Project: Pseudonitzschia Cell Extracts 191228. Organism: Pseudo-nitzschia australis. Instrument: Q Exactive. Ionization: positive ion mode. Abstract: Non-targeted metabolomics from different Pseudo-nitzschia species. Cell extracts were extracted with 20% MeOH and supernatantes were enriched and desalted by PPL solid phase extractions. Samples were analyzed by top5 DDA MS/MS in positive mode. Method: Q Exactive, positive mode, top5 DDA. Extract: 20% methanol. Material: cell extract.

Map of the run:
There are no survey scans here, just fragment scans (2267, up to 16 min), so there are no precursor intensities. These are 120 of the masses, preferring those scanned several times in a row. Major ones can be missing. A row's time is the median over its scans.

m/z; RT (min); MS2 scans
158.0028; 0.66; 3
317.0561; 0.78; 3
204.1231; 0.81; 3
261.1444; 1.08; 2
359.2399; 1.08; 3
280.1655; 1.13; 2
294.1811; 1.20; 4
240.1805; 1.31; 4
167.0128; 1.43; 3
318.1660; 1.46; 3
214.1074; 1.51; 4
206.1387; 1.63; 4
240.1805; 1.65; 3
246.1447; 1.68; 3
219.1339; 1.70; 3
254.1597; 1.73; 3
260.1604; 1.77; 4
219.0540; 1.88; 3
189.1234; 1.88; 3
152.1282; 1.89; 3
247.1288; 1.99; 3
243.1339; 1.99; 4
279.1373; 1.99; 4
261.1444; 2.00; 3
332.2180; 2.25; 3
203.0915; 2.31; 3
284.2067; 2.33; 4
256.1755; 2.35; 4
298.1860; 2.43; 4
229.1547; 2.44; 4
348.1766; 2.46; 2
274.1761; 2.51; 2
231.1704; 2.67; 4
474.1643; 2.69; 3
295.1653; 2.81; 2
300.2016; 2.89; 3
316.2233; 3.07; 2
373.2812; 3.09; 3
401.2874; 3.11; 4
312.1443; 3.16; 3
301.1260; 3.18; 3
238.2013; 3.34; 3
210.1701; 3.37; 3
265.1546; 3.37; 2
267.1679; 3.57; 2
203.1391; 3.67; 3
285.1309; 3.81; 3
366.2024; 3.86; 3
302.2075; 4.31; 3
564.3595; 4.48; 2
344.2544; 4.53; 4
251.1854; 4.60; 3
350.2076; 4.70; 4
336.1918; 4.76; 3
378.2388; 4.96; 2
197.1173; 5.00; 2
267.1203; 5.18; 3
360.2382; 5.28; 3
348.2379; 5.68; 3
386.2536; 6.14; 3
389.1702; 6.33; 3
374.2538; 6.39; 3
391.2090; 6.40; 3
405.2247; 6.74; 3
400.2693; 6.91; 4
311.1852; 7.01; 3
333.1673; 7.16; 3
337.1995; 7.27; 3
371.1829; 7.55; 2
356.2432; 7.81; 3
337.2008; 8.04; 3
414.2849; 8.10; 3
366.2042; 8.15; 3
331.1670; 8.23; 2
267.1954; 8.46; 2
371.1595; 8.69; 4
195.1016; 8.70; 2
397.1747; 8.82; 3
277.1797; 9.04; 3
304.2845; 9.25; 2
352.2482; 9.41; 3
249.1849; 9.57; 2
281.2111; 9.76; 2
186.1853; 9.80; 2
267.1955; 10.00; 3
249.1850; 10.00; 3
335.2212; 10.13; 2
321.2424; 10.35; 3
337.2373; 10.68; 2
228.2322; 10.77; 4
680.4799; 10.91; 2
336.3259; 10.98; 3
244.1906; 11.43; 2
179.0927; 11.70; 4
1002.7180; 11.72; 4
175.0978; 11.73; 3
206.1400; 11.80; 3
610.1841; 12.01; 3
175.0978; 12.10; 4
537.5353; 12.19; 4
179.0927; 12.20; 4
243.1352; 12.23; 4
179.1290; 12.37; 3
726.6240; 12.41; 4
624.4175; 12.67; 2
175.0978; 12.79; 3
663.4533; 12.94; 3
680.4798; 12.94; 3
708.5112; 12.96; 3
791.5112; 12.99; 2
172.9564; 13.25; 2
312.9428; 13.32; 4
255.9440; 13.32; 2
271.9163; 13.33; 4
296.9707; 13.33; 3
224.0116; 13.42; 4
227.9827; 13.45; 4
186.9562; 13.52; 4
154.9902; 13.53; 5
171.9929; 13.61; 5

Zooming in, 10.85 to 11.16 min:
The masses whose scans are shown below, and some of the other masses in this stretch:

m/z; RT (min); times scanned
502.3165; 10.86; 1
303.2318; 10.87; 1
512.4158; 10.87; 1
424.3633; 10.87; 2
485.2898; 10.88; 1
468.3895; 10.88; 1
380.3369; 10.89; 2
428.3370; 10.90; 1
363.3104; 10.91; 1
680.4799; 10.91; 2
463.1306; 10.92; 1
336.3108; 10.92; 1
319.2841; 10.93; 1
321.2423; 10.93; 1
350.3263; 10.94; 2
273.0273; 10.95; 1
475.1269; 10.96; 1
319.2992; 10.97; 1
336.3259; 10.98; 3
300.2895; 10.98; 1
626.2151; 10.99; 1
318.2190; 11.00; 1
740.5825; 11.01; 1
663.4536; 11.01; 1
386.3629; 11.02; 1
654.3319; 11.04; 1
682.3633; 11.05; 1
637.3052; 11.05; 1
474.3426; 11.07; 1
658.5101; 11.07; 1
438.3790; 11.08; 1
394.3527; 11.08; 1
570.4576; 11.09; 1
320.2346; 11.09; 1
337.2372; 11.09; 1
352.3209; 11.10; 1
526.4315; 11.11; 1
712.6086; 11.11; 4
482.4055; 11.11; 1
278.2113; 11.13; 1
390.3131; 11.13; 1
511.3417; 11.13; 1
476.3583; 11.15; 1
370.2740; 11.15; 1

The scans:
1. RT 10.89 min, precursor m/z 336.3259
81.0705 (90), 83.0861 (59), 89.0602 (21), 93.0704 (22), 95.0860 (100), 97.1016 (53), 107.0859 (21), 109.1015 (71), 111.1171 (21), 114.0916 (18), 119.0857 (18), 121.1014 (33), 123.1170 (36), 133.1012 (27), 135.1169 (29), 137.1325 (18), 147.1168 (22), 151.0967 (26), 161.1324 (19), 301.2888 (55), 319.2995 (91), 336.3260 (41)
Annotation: Composition C22H42NO+; not identified further. (p = 0.99).
Peaks:
336.3260 = C22H42NO+ precursor
319.2995 = C22H39O+
301.2888 = C22H37+
161.1324 = C12H17+
147.1168 = C11H15+
137.1325 = C10H17+
135.1169 = C10H15+
133.1012 = C10H13+
123.1170 = C9H15+
121.1014 = C9H13+
119.0857 = C9H11+
114.0916 = C6H12NO+
111.1171 = C8H15+
109.1015 = C8H13+
107.0859 = C8H11+
97.1016 = C7H13+
95.0860 = C7H11+
93.0704 = C7H9+
83.0861 = C6H11+
81.0705 = C6H9+

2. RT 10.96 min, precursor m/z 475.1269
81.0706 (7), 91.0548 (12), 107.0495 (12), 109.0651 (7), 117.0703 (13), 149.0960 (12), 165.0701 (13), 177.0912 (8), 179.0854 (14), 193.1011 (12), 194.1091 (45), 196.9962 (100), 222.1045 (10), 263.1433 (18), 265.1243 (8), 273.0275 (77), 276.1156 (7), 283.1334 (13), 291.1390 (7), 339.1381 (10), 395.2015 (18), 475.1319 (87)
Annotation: Low-mass fragments fit 149.0960 C10H13O+, 117.0703 C9H9+, 109.0651 C7H9O+, 107.0495 C7H7O+, 91.0548 C7H7+. Ranked ion formulas (unconfirmed): C23H24ClN2O7+ 0.17.

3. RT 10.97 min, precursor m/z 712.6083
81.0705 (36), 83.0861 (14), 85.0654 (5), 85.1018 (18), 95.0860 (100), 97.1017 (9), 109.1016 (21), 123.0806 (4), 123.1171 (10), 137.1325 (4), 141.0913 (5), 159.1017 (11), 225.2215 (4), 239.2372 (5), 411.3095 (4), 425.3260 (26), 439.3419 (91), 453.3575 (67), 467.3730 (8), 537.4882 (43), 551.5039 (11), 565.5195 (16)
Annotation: Tentative composition C42H82NO7+.
Peaks:
565.5195 = C36H69O4+
551.5039 = C35H67O4+
537.4882 = C34H65O4+
467.3730 = C28H51O5+
453.3575 = C27H49O5+
439.3419 = C26H47O5+
425.3260 = C25H45O5+
239.2372 = C16H31O+
225.2215 = C15H29O+
159.1017 = C8H15O3+
141.0913 = C8H13O2+
137.1325 = C10H17+
123.1171 = C9H15+
123.0806 = C8H11O+
109.1016 = C8H13+
97.1017 = C7H13+
95.0860 = C7H11+
85.1018 = C6H13+
85.0654 = C5H9O+
83.0861 = C6H11+
81.0705 = C6H9+

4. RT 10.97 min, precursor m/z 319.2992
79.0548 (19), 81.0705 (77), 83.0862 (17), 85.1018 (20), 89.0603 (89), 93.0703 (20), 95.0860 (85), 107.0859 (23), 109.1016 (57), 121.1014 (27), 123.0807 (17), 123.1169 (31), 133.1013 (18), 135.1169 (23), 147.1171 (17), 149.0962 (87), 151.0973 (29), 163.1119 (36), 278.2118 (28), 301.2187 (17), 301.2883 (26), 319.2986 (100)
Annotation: Tentative composition C22H39O+. (p = 0.82).
Peaks:
319.2986 = C22H39O+ precursor
163.1119 = C11H15O+
149.0962 = C10H13O+
147.1171 = C11H15+
135.1169 = C10H15+
133.1013 = C10H13+
123.1169 = C9H15+
123.0807 = C8H11O+
121.1014 = C9H13+
109.1016 = C8H13+
107.0859 = C8H11+
95.0860 = C7H11+
93.0703 = C7H9+
85.1018 = C6H13+
83.0862 = C6H11+
81.0705 = C6H9+
79.0548 = C6H7+

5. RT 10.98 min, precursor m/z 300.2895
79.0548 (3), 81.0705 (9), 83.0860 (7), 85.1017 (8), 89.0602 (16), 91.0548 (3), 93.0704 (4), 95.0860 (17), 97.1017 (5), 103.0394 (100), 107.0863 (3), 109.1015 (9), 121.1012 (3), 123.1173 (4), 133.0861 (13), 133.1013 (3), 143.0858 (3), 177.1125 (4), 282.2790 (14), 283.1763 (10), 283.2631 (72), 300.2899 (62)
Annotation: Composition C18H38NO2+; not identified further. May be an in-source fragment. (p = 0.98).
Peaks:
300.2899 = C18H38NO2+ precursor
283.2631 = C18H35O2+
282.2790 = C18H36NO+
109.1015 = C8H13+
97.1017 = C7H13+
95.0860 = C7H11+
93.0704 = C7H9+
85.1017 = C6H13+
83.0860 = C6H11+
81.0705 = C6H9+

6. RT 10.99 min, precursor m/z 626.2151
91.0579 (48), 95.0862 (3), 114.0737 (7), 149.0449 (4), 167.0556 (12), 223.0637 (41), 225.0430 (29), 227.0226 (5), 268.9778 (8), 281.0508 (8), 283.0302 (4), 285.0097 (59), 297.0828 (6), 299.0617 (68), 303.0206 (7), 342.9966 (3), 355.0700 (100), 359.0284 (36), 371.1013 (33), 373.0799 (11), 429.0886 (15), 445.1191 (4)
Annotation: Likely siloxane background ion. (p = 0.95)

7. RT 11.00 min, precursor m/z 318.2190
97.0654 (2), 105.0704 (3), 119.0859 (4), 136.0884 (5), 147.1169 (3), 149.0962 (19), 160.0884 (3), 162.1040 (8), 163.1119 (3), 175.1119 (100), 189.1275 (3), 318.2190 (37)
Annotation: Tentative composition C18H33KNO+. This ion alone may not settle the call. Some main peaks are unassigned, so the spectrum may be mixed.

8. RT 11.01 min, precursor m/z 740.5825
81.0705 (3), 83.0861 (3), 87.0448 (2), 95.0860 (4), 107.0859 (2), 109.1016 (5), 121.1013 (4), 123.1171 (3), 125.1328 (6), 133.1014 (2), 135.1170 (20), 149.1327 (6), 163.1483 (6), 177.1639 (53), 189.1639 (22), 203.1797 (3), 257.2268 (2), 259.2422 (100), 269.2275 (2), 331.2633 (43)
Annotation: Likely formula C46H74O6 ([M+NH4]+, ion C46H78NO6+). (p = 0.82).
Structure candidates for C46H74O6 [M+NH4]+, most likely first:
CC(C)C1CCC2C(=CCC3C(C)(C(=O)OCCOCCOCCOC(=O)C4(C)CCCC5(C)C6CCC(C(C)C)CC6=CCC45)CCCC23C)C1 (in silico), p=0.11
not listed, p=0.89
Peaks:
331.2633 = C22H35O2+
259.2422 = C19H31+
189.1639 = C14H21+
177.1639 = C13H21+
163.1483 = C12H19+
149.1327 = C11H17+
135.1170 = C10H15+
125.1328 = C9H17+
109.1016 = C8H13+
95.0860 = C7H11+

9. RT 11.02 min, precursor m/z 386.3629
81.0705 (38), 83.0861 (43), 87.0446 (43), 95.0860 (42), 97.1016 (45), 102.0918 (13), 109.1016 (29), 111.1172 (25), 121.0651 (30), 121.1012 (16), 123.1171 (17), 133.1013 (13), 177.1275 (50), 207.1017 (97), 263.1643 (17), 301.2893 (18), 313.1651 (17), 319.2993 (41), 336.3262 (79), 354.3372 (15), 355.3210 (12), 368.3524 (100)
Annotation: Likely formula C23H47NO3 ([M+H]+, ion C23H48NO3+). (p = 0.84). Class: Fatty Acyls.
Peaks:
368.3524 = C23H46NO2+
355.3210 = C22H43O3+
354.3372 = C22H44NO2+
336.3262 = C22H42NO+
319.2993 = C22H39O+
301.2893 = C22H37+
177.1275 = C12H17O+
133.1013 = C10H13+
123.1171 = C9H15+
121.1012 = C9H13+
121.0651 = C8H9O+
111.1172 = C8H15+
109.1016 = C8H13+
102.0918 = C5H12NO+
97.1016 = C7H13+
95.0860 = C7H11+
87.0446 = C4H7O2+
83.0861 = C6H11+
81.0705 = C6H9+

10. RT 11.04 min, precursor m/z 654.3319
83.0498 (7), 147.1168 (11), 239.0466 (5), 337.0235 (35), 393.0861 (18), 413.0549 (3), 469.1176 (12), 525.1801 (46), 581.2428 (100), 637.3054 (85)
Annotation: Tentatively CC(C)(C)c1ccc(OP2(=O)OCC3(CO2)COP(=O)(Oc2ccc(C(C)(C)C)cc2C(C)(C)C)OC3)c(C(C)(C)C)c1 (C33H50O8P2, [M+NH4]+). (p = 0.66). Class: Organic phosphoric acids and derivatives.
Structure candidates for C33H50O8P2 [M+NH4]+, most likely first:
CC(C)(C)c1ccc(OP2(=O)OCC3(CO2)COP(=O)(Oc2ccc(C(C)(C)C)cc2C(C)(C)C)OC3)c(C(C)(C)C)c1, p=0.66
not listed, p=0.34
Peaks:
637.3054 = C33H51O8P2+
581.2428 = C29H43O8P2+
525.1801 = C25H35O8P2+
469.1176 = C21H27O8P2+
393.0861 = C15H23O8P2+
337.0235 = C11H15O8P2+
239.0466 = C11H12O4P+
147.1168 = C11H15+
83.0498 = C5H7O+

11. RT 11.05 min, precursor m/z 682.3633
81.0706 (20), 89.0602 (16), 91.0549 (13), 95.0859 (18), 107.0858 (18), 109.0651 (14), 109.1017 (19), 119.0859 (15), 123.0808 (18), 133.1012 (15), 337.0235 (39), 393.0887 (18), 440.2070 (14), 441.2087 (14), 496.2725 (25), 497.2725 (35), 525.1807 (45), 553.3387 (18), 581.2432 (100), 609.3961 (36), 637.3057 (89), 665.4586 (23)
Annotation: Losses from the precursor: C2H7N to 637.3057. Low-mass fragments fit 133.1012 C10H13+, 123.0808 C8H11O+, 119.0859 C9H11+, 109.1017 C8H13+, 109.0651 C7H9O+, 107.0858 C8H11+, 95.0859 C7H11+, 91.0549 C7H7+, 89.0602 C4H9O2+. Commonly read as 89.0602 (polyethylene glycol unit), though other structures fit.

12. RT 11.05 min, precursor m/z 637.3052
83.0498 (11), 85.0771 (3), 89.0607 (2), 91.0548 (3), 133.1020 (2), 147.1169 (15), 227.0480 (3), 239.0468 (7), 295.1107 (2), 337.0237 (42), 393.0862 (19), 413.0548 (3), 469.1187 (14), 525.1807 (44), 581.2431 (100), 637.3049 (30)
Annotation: Appears at about the same time as scan 10, and together they fit one molecule, C33H50O8P2, as [M+NH4]+ there and [M+H]+ here. Tentatively CC(C)(C)c1ccc(OP2(=O)OCC3(CO2)COP(=O)(Oc2ccc(C(C)(C)C)cc2C(C)(C)C)OC3)c(C(C)(C)C)c1 (C33H50O8P2, [M+H]+). (p = 0.64).
Structure candidates for C33H50O8P2 [M+H]+, most likely first:
CC(C)(C)c1ccc(OP2(=O)OCC3(CO2)COP(=O)(Oc2ccc(C(C)(C)C)cc2C(C)(C)C)OC3)c(C(C)(C)C)c1, p=0.64
not listed, p=0.36
Peaks:
637.3049 = C33H51O8P2+ precursor
581.2431 = C29H43O8P2+
525.1807 = C25H35O8P2+
469.1187 = C21H27O8P2+
393.0862 = C15H23O8P2+
337.0237 = C11H15O8P2+
239.0468 = C11H12O4P+
147.1169 = C11H15+
83.0498 = C5H7O+

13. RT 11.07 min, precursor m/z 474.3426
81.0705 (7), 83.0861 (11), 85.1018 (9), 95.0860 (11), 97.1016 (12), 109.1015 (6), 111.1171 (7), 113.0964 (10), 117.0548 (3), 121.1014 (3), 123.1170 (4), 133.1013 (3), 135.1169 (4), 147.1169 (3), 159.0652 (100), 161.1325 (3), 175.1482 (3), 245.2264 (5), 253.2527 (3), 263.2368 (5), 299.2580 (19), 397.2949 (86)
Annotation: Tentative composition C25H48NO7+.
Peaks:
397.2949 = C23H41O5+
299.2580 = C18H35O3+
263.2368 = C18H31O+
245.2264 = C18H29+
159.0652 = C7H11O4+
113.0964 = C7H13O+
111.1171 = C8H15+
109.1015 = C8H13+
97.1016 = C7H13+
95.0860 = C7H11+
85.1018 = C6H13+
83.0861 = C6H11+
81.0705 = C6H9+

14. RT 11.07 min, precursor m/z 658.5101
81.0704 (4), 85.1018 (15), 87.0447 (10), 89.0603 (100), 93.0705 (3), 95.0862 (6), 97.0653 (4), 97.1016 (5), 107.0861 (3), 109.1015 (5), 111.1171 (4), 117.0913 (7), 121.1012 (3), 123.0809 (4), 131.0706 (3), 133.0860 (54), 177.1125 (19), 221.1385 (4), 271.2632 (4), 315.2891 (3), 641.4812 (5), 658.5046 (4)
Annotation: Tentatively C13-Alcohol-10-ethoxylate, CCCCCCCCCCCCCOCCOCCOCCOCCOCCOCCOCCOCCOCCOCCO or a related isomer (C33H68O11, [M+NH4]+). (p = 0.52). Class: Organooxygen compounds.
Structure candidates for C33H68O11 [M+NH4]+, most likely first:
C13-Alcohol-10-ethoxylate, CCCCCCCCCCCCCOCCOCCOCCOCCOCCOCCOCCOCCOCCOCCO, p=0.41
CC(C)CCCCCCCCCCOCCOCCOCCOCCOCCOCCOCCOCCOCCOCCO, p=0.05
not listed, p=0.54
Peaks:
658.5046 = C33H72NO11+ precursor
221.1385 = C10H21O5+
177.1125 = C8H17O4+
133.0860 = C6H13O3+
123.0809 = C8H11O+
117.0913 = C6H13O2+
111.1171 = C8H15+
109.1015 = C8H13+
97.1016 = C7H13+
95.0862 = C7H11+
89.0603 = C4H9O2+
87.0447 = C4H7O2+
85.1018 = C6H13+

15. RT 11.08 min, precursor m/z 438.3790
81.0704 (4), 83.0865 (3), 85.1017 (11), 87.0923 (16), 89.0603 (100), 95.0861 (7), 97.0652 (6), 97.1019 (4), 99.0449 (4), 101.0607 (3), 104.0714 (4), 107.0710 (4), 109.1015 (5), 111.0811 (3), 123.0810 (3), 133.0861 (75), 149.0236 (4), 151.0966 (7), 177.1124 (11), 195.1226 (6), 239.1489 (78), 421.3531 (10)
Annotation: Likely formula C23H48O6 ([M+NH4]+, ion C23H52NO6+). (p = 0.86). Class: Organooxygen compounds.
Structure candidates for C23H48O6 [M+NH4]+, most likely first:
2-[2-[2-[2-(2-tridecoxyethoxy)ethoxy]ethoxy]ethoxy]ethanol, CCCCCCCCCCCCCOCCOCCOCCOCCOCCO, p=0.13
CCCCCCCCCCCC(C)OCCOCCOCCOCCOCCO (in silico), p=0.08
CCCCCCCC(CCCCC)OCCOCCOCCOCCOCCO, p=0.03
not listed, p=0.76
Peaks:
421.3531 = C23H49O6+
239.1489 = C10H23O6+
195.1226 = C8H19O5+
151.0966 = C6H15O4+
109.1015 = C8H13+
97.1019 = C7H13+
97.0652 = C6H9O+
95.0861 = C7H11+
85.1017 = C6H13+
81.0704 = C6H9+

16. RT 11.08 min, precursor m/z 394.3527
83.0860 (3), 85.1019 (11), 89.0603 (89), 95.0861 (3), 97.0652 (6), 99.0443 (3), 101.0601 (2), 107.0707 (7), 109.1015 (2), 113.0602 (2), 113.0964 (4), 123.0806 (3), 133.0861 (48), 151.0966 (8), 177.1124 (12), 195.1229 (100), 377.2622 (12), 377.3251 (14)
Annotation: Likely formula C21H44O5 ([M+NH4]+, ion C21H48NO5+). (p = 0.95). Class: Organooxygen compounds.
Structure candidates for C21H44O5 [M+NH4]+, most likely first:
2-[2-[2-(2-tridecoxyethoxy)ethoxy]ethoxy]ethanol, CCCCCCCCCCCCCOCCOCCOCCOCCO, p=0.13
2-[2-[2-(2-tridecan-7-yloxyethoxy)ethoxy]ethoxy]ethanol, CCCCCCC(CCCCCC)OCCOCCOCCOCCO, p=0.06
CCCCCCCCCCCC(C)OCCOCCOCCOCCO (in silico), p=0.04
not listed, p=0.77
Peaks:
195.1229 = C8H19O5+
151.0966 = C6H15O4+
107.0707 = C4H11O3+
97.0652 = C6H9O+
85.1019 = C6H13+

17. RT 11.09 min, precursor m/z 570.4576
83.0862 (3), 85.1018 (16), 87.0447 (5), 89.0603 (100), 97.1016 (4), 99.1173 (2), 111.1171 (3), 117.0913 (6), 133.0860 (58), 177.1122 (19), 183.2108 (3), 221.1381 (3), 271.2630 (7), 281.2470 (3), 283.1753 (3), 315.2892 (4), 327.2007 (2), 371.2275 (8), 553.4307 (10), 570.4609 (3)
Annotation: Tentatively CCCCCCCCCCCCCOCCOCCOCCOCCOCCOCCOCCOCCO or a related isomer (C29H60O9, [M+NH4]+). (p = 0.52).
Structure candidates for C29H60O9 [M+NH4]+, most likely first:
CCCCCCCCCCCCCOCCOCCOCCOCCOCCOCCOCCOCCO, p=0.41
CC(C)CCCCCCCCCCOCCOCCOCCOCCOCCOCCOCCOCCO, p=0.10
not listed, p=0.49
Peaks:
570.4609 = C29H64NO9+ precursor
553.4307 = C29H61O9+
371.2275 = C16H35O9+
271.2630 = C17H35O2+
177.1122 = C8H17O4+
133.0860 = C6H13O3+
117.0913 = C6H13O2+
97.1016 = C7H13+
89.0603 = C4H9O2+
87.0447 = C4H7O2+
85.1018 = C6H13+

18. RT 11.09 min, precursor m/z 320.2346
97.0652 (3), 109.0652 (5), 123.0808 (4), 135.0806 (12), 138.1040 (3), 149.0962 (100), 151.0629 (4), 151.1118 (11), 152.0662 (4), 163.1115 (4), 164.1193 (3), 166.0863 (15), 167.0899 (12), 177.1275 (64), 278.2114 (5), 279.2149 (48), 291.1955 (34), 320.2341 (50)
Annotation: Low-mass fragments fit 151.1118 C10H15O+, 149.0962 C10H13O+, 135.0806 C9H11O+.

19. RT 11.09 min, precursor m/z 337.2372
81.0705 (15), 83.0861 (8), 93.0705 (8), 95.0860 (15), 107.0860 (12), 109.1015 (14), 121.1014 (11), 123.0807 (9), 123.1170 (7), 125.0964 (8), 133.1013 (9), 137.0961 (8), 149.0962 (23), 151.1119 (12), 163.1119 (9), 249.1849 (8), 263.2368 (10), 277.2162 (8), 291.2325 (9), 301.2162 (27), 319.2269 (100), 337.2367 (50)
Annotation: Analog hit: FA 18:2;O3 | [M+H-2H2O]+ | delta +44.0262 | +C2H4O. (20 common, 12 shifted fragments) Ion formula C20H33O4+. The formula is firmer than the structure.
Peaks:
337.2367 = C20H33O4+ precursor
319.2269 = C20H31O3+
301.2162 = C20H29O2+
291.2325 = C19H31O2+
163.1119 = C11H15O+
151.1119 = C10H15O+
149.0962 = C10H13O+
137.0961 = C9H13O+
133.1013 = C10H13+
125.0964 = C8H13O+
123.1170 = C9H15+
123.0807 = C8H11O+
121.1014 = C9H13+
109.1015 = C8H13+
107.0860 = C8H11+
95.0860 = C7H11+
93.0705 = C7H9+
83.0861 = C6H11+
81.0705 = C6H9+

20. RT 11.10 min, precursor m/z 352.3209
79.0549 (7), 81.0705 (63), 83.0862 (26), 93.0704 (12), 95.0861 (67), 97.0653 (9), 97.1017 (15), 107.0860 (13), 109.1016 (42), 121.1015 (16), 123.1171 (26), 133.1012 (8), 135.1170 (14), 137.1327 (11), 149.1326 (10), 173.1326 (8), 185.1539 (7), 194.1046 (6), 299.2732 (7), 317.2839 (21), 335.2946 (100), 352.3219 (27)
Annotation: A weak lead: FA 22:3, C22H38O2, [M+NH4]+. (p = 0.55).
Peaks:
352.3219 = C22H42NO2+ precursor
335.2946 = C22H39O2+
317.2839 = C22H37O+
299.2732 = C22H35+
185.1539 = C11H21O2+
173.1326 = C13H17+
149.1326 = C11H17+
137.1327 = C10H17+
135.1170 = C10H15+
133.1012 = C10H13+
123.1171 = C9H15+
121.1015 = C9H13+
109.1016 = C8H13+
107.0860 = C8H11+
97.1017 = C7H13+
97.0653 = C6H9O+
95.0861 = C7H11+
93.0704 = C7H9+
83.0862 = C6H11+
81.0705 = C6H9+
79.0549 = C6H7+

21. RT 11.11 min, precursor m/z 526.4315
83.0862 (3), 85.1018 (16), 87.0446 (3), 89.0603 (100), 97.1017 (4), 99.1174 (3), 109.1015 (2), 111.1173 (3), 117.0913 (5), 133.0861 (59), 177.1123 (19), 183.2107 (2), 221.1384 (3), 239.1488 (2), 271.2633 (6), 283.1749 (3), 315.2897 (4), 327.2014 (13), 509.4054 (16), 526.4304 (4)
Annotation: Likely formula C27H56O8 ([M+NH4]+, ion C27H60NO8+). (p = 0.95). Class: Organooxygen compounds.
Structure candidates for C27H56O8 [M+NH4]+, most likely first:
CCCCCCCCCCCCCOCCOCCOCCOCCOCCOCCOCCO, p=0.19
CCCCCCCCCCCC(C)OCCOCCOCCOCCOCCOCCOCCO (in silico), p=0.10
not listed, p=0.71
Peaks:
526.4304 = C27H60NO8+ precursor
509.4054 = C27H57O8+
327.2014 = C14H31O8+
271.2633 = C17H35O2+
117.0913 = C6H13O2+
97.1017 = C7H13+
85.1018 = C6H13+

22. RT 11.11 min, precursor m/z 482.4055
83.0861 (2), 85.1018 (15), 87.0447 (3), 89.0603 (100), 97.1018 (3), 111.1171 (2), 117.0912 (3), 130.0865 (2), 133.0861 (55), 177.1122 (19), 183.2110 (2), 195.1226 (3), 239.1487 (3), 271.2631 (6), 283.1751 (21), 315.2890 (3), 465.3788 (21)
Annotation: Likely formula C25H52O7 ([M+NH4]+, ion C25H56NO7+). (p = 0.99). Class: Organooxygen compounds.
Peaks:
465.3788 = C25H53O7+
283.1751 = C12H27O7+
85.1018 = C6H13+

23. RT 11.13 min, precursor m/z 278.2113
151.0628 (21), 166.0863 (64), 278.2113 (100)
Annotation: Putatively 2-Ethylhexyl 4-(dimethylamino)benzoate (C17H27NO2, [M+H]+): CCCCC(CC)COC(=O)c1ccc(N(C)C)cc1 The isomer Terbucarb (CNC(=O)Oc1c(C(C)(C)C)cc(C)cc1C(C)(C)C) fits about as well.
Peaks:
278.2113 = C17H28NO2+ precursor
166.0863 = C9H12NO2+
151.0628 = C8H9NO2+•

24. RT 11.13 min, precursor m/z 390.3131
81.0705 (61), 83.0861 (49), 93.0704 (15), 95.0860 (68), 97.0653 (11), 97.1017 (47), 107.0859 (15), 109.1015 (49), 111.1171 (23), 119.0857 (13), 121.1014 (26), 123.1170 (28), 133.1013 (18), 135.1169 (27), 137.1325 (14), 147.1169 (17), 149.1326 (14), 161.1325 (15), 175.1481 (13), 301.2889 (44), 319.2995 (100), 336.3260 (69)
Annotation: Low-mass fragments fit 161.1325 C12H17+, 149.1326 C11H17+, 147.1169 C11H15+, 137.1325 C10H17+, 135.1169 C10H15+, 133.1013 C10H13+, 123.1170 C9H15+, 121.1014 C9H13+, 119.0857 C9H11+, 111.1171 C8H15+, 109.1015 C8H13+, 107.0859 C8H11+, 97.1017 C7H13+, 97.0653 C6H9O+, 95.0860 C7H11+, 93.0704 C7H9+, 83.0861 C6H11+, 81.0705 C6H9+.

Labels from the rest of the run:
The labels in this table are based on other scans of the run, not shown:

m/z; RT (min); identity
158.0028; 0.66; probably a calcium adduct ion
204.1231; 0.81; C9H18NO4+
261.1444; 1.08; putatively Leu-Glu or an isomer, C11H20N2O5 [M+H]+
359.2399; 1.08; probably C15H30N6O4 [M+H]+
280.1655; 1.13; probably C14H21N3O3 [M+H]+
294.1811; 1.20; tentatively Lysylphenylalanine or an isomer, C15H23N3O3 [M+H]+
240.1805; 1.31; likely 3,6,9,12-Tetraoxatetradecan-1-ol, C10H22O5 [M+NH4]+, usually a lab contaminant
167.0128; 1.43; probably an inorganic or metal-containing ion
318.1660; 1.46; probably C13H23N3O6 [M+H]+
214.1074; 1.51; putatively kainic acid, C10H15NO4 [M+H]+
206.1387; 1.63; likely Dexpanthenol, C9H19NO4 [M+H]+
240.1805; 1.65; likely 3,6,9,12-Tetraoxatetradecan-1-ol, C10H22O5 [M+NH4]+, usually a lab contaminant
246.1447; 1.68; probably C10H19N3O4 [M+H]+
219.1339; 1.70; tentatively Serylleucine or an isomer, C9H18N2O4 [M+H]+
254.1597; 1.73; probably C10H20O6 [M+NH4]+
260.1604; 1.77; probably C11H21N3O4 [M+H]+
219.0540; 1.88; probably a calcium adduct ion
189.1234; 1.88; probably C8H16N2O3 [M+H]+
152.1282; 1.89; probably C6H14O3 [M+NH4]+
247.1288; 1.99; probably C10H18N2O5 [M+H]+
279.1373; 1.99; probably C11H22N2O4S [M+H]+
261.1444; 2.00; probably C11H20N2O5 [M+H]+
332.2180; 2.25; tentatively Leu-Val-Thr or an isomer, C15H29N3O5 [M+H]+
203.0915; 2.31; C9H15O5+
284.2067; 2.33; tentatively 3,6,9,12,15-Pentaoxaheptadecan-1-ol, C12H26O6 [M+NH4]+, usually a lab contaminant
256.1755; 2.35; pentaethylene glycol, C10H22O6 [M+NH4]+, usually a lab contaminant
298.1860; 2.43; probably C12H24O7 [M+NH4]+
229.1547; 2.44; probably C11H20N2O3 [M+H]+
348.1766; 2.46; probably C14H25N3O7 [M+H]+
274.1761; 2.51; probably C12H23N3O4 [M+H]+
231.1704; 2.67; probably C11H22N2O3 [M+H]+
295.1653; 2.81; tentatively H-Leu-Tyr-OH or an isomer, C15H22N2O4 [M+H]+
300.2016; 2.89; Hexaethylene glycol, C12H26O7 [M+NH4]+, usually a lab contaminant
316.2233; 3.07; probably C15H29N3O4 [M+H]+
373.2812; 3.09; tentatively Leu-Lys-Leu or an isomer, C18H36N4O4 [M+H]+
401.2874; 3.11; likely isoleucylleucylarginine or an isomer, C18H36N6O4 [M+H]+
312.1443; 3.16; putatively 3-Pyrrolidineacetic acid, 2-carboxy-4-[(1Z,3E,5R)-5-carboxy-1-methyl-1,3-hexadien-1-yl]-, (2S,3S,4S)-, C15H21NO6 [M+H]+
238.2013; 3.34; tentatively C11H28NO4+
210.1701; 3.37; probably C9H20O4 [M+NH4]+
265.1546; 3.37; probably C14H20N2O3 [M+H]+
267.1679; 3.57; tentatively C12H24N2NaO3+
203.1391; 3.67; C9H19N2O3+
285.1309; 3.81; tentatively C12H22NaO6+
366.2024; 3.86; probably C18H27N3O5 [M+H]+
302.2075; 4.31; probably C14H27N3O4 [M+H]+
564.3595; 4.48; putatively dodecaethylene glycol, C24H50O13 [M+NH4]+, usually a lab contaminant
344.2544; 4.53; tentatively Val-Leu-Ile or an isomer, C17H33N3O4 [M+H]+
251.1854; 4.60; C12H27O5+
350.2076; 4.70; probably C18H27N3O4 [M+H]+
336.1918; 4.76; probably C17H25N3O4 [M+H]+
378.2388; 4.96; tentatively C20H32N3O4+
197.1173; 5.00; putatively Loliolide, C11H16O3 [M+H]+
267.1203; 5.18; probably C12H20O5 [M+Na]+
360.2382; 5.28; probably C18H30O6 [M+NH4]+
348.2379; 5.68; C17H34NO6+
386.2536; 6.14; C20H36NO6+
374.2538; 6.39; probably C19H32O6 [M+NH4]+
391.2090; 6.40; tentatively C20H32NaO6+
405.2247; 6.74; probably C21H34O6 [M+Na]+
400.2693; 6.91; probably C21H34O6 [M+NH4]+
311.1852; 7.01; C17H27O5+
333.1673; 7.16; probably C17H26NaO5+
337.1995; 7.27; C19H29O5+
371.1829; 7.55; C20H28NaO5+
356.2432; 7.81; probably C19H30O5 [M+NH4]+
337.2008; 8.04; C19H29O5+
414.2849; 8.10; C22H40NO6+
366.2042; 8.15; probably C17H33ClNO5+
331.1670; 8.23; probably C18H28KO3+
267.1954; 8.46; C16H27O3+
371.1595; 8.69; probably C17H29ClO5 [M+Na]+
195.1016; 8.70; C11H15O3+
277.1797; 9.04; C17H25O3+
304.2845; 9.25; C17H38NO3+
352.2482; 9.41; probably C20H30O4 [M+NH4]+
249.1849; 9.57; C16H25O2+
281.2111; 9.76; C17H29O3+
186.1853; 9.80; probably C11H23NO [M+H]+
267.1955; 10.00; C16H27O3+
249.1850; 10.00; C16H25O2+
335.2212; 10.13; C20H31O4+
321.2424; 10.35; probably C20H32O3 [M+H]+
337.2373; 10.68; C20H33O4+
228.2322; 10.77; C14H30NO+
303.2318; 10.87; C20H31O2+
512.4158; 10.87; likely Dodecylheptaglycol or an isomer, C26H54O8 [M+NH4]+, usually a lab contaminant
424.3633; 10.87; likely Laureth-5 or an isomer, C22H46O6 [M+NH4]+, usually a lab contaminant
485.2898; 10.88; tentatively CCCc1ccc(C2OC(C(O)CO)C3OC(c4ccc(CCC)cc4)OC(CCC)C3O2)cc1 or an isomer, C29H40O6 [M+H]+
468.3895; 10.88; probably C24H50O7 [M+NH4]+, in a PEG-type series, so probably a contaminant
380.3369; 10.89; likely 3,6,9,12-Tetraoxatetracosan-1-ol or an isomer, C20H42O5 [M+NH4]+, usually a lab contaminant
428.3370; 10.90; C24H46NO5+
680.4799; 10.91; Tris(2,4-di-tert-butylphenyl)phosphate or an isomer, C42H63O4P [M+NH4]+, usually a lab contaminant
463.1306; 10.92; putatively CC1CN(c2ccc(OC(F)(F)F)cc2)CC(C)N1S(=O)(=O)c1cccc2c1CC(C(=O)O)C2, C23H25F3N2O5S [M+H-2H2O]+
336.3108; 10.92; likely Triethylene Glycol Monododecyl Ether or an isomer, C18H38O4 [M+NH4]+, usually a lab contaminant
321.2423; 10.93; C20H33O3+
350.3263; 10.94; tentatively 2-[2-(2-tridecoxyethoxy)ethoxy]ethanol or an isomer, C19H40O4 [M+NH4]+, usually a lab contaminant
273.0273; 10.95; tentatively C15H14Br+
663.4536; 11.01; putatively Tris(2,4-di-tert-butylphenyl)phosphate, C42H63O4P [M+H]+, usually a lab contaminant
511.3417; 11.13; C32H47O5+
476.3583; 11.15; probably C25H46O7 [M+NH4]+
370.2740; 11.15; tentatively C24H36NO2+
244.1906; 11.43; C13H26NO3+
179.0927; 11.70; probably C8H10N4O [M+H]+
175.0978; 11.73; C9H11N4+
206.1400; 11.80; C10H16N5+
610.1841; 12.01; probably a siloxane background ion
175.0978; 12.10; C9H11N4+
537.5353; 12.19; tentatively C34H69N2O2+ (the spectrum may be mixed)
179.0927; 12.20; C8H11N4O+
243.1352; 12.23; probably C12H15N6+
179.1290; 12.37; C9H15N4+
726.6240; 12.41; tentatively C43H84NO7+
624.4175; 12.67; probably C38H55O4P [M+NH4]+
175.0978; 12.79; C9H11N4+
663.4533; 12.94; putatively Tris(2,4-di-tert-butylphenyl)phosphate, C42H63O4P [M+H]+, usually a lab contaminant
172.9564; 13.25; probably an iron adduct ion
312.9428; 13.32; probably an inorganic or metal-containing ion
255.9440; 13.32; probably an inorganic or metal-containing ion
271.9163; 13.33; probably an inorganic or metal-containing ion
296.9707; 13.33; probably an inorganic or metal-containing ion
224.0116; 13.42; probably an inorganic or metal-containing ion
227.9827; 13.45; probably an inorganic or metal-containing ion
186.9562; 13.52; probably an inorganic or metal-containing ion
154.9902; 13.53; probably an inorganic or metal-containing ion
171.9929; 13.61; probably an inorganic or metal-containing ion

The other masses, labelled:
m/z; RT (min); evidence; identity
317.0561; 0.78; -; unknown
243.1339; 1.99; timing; probably [M+H-H2O]+ of the molecule that gives 261.1444 (C11H20N2O5)
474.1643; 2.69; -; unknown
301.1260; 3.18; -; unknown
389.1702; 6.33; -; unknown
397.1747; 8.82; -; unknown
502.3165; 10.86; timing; probably [M+NH4]+ of the molecule that gives 485.2898 (C29H40O6)
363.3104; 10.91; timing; probably [M+H]+ of the molecule that gives 380.3369 (likely 3,6,9,12-Tetraoxatetracosan-1-ol or an isomer), usually a lab contaminant
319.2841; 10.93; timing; probably [M+H]+ of the molecule that gives 336.3108 (likely Triethylene Glycol Monododecyl Ether or an isomer), usually a lab contaminant
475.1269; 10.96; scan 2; unknown
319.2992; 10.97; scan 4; tentatively C22H39O+
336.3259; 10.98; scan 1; C22H42NO+
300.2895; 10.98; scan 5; C18H38NO2+
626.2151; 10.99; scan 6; probably a siloxane background ion
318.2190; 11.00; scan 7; tentatively C18H33KNO+ (the spectrum may be mixed)
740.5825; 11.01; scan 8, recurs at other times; probably C46H74O6 [M+NH4]+ (perhaps background, or a peak's tail)
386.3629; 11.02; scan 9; probably C23H47NO3 [M+H]+
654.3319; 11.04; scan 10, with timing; probably [M+NH4]+ of the molecule that gives 637.3052 (C33H50O8P2), usually a lab contaminant
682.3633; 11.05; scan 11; unknown
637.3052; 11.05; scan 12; tentatively CC(C)(C)c1ccc(OP2(=O)OCC3(CO2)COP(=O)(Oc2ccc(C(C)(C)C)cc2C(C)(C)C)OC3)c(C(C)(C)C)c1, C33H50O8P2 [M+H]+, usually a lab contaminant
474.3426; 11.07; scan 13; tentatively C25H48NO7+
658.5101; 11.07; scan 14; tentatively C13-Alcohol-10-ethoxylate or an isomer, C33H68O11 [M+NH4]+, usually a lab contaminant
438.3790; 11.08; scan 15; probably C23H48O6 [M+NH4]+, in a PEG-type series, so probably a contaminant
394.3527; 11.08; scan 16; probably C21H44O5 [M+NH4]+, in a PEG-type series, so probably a contaminant
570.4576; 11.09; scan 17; tentatively CCCCCCCCCCCCCOCCOCCOCCOCCOCCOCCOCCOCCO or an isomer, C29H60O9 [M+NH4]+, usually a lab contaminant
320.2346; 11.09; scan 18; unknown
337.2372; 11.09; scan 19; C20H33O4+
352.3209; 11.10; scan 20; tentatively FA 22:3, C22H38O2 [M+NH4]+
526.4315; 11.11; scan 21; probably C27H56O8 [M+NH4]+, in a PEG-type series, so probably a contaminant
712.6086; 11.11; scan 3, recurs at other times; tentatively C42H82NO7+ (perhaps background, or a peak's tail)
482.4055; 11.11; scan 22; probably C25H52O7 [M+NH4]+, in a PEG-type series, so probably a contaminant
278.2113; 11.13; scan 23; putatively 2-Ethylhexyl 4-(dimethylamino)benzoate or an isomer, C17H27NO2 [M+H]+
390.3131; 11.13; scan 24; unknown
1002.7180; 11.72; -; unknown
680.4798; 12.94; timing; probably [M+NH4]+ of the molecule that gives 663.4533 (putatively Tris(2,4-di-tert-butylphenyl)phosphate), usually a lab contaminant
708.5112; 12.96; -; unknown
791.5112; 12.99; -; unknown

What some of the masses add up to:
- At 2.00 min, 2 masses probably come from one molecule, C11H20N2O5: 261.1444 [M+H]+ and 243.1339 [M+H-H2O]+.
- At 10.88 min, 2 masses probably come from one molecule, tentatively CCCc1ccc(C2OC(C(O)CO)C3OC(c4ccc(CCC)cc4)OC(CCC)C3O2)cc1 or an isomer (C29H40O6): 485.2898 [M+H]+ and 502.3165 [M+NH4]+.
- At 10.89 min, 2 masses probably come from one molecule, likely 3,6,9,12-Tetraoxatetracosan-1-ol or an isomer (C20H42O5), usually a lab contaminant: 380.3369 [M+NH4]+ and 363.3104 [M+H]+.
- At 10.92 min, 2 masses probably come from one molecule, likely Triethylene Glycol Monododecyl Ether or an isomer (C18H38O4), usually a lab contaminant: 336.3108 [M+NH4]+ and 319.2841 [M+H]+.
- At 11.05 min, 2 masses probably come from one molecule, tentatively CC(C)(C)c1ccc(OP2(=O)OCC3(CO2)COP(=O)(Oc2ccc(C(C)(C)C)cc2C(C)(C)C)OC3)c(C(C)(C)C)c1 (C33H50O8P2), usually a lab contaminant: 637.3052 [M+H]+ and 654.3319 [M+NH4]+.
- At 12.94 min, 2 masses probably come from one molecule, putatively Tris(2,4-di-tert-butylphenyl)phosphate (C42H63O4P), usually a lab contaminant: 663.4533 [M+H]+ and 680.4798 [M+NH4]+.